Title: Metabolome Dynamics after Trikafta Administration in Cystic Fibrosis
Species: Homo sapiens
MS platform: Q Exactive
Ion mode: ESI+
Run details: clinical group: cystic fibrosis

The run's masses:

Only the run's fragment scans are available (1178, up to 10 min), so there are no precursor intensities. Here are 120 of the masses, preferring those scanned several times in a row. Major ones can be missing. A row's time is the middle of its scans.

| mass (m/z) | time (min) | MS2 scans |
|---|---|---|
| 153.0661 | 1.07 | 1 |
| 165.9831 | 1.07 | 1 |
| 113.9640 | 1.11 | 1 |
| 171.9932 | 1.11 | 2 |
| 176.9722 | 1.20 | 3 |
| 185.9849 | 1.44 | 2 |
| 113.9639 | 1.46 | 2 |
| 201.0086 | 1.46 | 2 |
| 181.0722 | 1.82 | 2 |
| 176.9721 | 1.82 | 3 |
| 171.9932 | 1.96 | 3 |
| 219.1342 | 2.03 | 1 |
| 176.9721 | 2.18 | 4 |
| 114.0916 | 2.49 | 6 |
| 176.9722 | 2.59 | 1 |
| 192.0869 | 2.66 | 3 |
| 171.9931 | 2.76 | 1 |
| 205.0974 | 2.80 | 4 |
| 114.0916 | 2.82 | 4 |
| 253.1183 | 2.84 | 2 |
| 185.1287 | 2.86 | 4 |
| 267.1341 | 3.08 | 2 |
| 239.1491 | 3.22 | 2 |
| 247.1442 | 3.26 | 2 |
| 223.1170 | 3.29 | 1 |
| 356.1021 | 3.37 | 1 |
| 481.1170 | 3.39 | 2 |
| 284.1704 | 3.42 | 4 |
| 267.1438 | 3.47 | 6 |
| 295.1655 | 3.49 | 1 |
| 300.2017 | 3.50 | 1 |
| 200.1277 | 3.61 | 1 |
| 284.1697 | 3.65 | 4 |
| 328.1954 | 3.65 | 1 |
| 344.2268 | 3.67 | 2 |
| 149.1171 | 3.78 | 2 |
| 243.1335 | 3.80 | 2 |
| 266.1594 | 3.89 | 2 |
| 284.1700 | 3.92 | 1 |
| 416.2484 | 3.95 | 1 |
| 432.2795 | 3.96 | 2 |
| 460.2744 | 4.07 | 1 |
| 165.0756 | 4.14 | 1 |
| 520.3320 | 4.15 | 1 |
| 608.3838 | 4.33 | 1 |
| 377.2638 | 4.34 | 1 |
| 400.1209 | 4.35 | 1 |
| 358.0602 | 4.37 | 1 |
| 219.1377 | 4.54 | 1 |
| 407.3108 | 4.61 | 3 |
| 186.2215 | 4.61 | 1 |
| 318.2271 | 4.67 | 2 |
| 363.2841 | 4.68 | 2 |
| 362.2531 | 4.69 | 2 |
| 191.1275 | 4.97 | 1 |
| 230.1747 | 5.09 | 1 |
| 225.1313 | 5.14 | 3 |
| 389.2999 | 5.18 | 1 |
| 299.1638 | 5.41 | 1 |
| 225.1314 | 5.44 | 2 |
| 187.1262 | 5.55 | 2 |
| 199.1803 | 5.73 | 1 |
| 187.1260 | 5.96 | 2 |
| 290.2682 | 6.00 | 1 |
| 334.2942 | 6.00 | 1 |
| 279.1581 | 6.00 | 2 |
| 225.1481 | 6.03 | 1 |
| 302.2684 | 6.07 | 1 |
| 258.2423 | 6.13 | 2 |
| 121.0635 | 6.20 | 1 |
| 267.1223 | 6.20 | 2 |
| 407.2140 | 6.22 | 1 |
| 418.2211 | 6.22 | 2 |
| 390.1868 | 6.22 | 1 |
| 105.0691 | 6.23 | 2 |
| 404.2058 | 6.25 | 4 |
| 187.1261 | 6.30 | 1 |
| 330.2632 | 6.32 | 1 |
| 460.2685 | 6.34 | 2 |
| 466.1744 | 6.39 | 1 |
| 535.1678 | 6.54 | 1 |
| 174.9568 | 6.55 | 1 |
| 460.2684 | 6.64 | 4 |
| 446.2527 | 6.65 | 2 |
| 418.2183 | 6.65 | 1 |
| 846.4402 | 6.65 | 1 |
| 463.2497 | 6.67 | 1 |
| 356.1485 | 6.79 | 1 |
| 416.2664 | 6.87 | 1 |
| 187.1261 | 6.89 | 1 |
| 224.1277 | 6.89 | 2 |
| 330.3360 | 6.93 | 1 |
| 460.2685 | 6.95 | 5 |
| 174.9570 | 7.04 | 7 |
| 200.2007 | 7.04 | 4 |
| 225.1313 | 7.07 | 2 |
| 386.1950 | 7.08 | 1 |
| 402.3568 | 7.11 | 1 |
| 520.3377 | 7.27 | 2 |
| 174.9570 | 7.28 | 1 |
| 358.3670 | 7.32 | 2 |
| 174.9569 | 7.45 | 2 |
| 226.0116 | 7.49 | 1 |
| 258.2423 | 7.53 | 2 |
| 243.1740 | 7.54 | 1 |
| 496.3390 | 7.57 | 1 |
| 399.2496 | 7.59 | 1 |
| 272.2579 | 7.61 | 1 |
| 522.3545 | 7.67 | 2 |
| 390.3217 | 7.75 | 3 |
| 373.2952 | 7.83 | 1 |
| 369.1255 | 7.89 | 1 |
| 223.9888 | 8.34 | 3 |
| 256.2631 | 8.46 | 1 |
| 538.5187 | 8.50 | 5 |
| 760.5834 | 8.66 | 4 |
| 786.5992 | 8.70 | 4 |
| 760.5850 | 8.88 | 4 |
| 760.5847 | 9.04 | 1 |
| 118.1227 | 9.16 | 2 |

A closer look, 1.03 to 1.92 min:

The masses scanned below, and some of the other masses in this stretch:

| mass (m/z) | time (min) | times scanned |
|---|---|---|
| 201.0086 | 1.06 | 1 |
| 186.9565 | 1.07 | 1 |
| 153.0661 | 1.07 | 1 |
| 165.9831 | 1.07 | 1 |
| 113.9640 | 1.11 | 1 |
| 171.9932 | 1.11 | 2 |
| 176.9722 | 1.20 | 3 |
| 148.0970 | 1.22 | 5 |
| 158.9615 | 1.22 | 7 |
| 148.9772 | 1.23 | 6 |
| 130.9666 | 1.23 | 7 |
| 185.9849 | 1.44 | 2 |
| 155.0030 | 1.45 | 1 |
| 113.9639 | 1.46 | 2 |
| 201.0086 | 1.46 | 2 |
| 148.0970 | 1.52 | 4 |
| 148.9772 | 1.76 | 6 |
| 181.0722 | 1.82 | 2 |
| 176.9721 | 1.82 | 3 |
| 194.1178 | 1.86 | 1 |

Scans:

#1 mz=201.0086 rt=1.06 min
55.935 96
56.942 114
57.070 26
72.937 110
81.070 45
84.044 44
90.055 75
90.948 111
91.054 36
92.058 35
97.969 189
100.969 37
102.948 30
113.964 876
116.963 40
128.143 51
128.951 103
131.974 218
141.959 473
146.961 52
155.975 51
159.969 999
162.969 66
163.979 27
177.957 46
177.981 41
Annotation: Reads as inorganic or metal-containing ion.

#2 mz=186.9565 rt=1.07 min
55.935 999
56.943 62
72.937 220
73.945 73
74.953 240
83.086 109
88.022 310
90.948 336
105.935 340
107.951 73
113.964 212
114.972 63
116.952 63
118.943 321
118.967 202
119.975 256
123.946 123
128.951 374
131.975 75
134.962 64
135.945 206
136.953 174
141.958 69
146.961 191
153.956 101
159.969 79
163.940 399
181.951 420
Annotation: Reads as inorganic or metal-containing ion.

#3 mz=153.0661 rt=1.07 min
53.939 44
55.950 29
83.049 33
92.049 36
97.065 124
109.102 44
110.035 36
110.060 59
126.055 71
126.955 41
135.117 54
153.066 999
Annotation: Likely formula C7H8N2O2 ([M+H]+, ion C7H9N2O2+).
Chance of each structure for C7H8N2O2 [M+H]+:
- N1-Methyl-2-pyridone-5-carboxamide, Cn1cc(C(N)=O)ccc1=O (0.30)
- not listed (0.70)
Assigned peaks:
- m/z 153.066 C7H9N2O2+ (precursor)
- m/z 126.055 C6H8NO2+
- m/z 110.060 C6H8NO+
- m/z 110.035 C6H6O2+•
- m/z 97.065 C6H9O+
- m/z 92.049 C6H6N+
- m/z 83.049 C5H7O+

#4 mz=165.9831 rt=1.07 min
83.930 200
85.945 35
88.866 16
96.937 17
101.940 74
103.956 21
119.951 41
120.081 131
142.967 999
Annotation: Reads as inorganic or metal-containing ion.

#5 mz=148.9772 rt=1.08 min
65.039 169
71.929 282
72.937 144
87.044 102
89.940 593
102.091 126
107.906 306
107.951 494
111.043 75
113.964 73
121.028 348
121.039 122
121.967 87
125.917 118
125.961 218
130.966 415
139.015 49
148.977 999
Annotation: Reads as inorganic or metal-containing ion.

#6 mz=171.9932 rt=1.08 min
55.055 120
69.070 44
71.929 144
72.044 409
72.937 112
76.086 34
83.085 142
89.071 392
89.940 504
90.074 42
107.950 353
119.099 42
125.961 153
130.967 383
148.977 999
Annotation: Reads as inorganic or metal-containing ion.

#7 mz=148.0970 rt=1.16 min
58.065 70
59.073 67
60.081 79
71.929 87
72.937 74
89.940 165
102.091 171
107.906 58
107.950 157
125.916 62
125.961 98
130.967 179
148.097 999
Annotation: Composition C6H14NO3+; not identified further. A better scan would help confirm this.

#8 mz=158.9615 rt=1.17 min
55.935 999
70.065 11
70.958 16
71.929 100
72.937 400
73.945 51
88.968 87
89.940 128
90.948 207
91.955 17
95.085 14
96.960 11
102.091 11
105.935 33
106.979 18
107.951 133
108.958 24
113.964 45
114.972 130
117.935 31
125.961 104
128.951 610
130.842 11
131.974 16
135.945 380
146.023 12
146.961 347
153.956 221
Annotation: Reads as salt cluster ion.

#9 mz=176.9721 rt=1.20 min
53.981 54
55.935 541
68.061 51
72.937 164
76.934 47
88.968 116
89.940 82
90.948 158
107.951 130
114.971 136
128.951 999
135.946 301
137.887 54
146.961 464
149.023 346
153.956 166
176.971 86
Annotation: Reads as inorganic or metal-containing ion.

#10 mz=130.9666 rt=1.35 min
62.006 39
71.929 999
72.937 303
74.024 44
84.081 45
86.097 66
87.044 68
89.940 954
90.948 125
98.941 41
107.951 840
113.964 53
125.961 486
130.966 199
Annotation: Reads as inorganic or metal-containing ion.

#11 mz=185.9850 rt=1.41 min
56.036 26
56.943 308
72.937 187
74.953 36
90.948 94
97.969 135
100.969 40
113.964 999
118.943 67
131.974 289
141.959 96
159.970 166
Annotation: Reads as inorganic or metal-containing ion.

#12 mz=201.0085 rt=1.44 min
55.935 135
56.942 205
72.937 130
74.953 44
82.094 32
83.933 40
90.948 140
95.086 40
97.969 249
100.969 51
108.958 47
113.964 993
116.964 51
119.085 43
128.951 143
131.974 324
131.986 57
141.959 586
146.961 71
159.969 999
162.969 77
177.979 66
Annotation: Reads as inorganic or metal-containing ion.

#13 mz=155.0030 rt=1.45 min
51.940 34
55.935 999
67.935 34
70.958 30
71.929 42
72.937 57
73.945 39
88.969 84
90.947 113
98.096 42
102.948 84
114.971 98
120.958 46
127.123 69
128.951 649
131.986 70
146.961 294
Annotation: Reads as inorganic or metal-containing ion.

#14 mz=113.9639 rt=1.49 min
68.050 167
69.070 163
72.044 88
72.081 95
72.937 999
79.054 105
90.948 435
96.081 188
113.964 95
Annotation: Reads as iron adduct ion (FeC2H4NO+).

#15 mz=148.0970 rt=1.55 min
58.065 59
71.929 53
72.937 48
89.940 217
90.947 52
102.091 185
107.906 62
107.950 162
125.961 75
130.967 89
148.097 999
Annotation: Composition C6H14NO3+; not identified further. A better scan would help confirm this.

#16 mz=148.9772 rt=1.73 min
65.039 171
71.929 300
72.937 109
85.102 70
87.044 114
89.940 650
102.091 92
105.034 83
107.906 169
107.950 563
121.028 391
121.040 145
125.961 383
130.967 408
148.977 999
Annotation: Reads as inorganic or metal-containing ion.

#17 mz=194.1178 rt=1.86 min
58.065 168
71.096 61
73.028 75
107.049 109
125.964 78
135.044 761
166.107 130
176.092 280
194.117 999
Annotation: [M]+ of C11H16NO2; best candidate, uncertain: (4-carboxyphenyl)methyl-trimethylazanium, C[N+](C)(C)Cc1ccc(C(=O)O)cc1.
Chance of each structure for C11H16NO2 [M]+:
- (4-carboxyphenyl)methyl-trimethylazanium, C[N+](C)(C)Cc1ccc(C(=O)O)cc1 (0.54)
- (3-carboxyphenyl)methyl-trimethylazanium, C[N+](C)(C)Cc1cccc(C(=O)O)c1 (0.06)
- not listed (0.40)
Assigned peaks:
- m/z 194.117 C11H16NO2+ (precursor)
- m/z 135.044 C8H7O2+
- m/z 107.049 C7H7O+
- m/z 73.028 C3H5O2+
- m/z 58.065 C3H8N+

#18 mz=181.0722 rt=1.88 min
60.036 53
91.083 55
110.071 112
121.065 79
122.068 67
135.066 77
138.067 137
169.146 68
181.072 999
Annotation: [M+H]+ of C7H8N4O2; best candidate, uncertain: Theobromine, Cn1cnc2c1c(=O)[nH]c(=O)n2C.
Chance of each structure for C7H8N4O2 [M+H]+:
- Theobromine, Cn1cnc2c1c(=O)[nH]c(=O)n2C (0.62)
- Cc1nc2c(C)c(=O)[nH]n2c(=O)[nH]1 (0.08)
- not listed (0.30)
Assigned peaks:
- m/z 181.072 C7H9N4O2+ (precursor)
- m/z 138.067 C6H8N3O+
- m/z 135.066 C6H7N4+
- m/z 110.071 C5H8N3+

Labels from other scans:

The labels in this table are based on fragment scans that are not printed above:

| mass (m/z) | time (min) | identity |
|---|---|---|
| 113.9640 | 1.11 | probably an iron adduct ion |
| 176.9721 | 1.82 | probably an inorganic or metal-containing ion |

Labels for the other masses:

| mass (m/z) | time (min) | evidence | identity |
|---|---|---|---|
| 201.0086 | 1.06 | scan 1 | probably an inorganic or metal-containing ion |
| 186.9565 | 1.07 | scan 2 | probably an inorganic or metal-containing ion |
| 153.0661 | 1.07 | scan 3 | probably C7H8N2O2 [M+H]+ |
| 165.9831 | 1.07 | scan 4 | probably an inorganic or metal-containing ion |
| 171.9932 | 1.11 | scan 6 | probably an inorganic or metal-containing ion |
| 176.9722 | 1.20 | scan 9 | probably an inorganic or metal-containing ion |
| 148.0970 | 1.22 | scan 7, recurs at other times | probably C6H14NO3+ (perhaps background, or a peak's tail) |
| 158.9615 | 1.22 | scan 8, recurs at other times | probably a salt cluster ion (perhaps background, or a peak's tail) |
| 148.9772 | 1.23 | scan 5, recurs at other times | probably an inorganic or metal-containing ion (perhaps background, or a peak's tail) |
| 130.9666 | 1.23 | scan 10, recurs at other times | probably an inorganic or metal-containing ion (perhaps background, or a peak's tail) |
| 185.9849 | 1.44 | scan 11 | probably an inorganic or metal-containing ion |
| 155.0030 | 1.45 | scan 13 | probably an inorganic or metal-containing ion |
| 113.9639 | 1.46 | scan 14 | probably an iron adduct ion |
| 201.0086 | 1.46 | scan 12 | probably an inorganic or metal-containing ion |
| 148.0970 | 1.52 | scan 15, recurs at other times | probably C6H14NO3+ (perhaps background, or a peak's tail) |
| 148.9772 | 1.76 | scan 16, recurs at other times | probably an inorganic or metal-containing ion (perhaps background, or a peak's tail) |
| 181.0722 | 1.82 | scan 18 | tentatively Theobromine, C7H8N4O2 [M+H]+ |
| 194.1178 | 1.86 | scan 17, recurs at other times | tentatively (4-carboxyphenyl)methyl-trimethylazanium, C11H16NO2 [M]+, usually a lab contaminant (perhaps background, or a peak's tail) |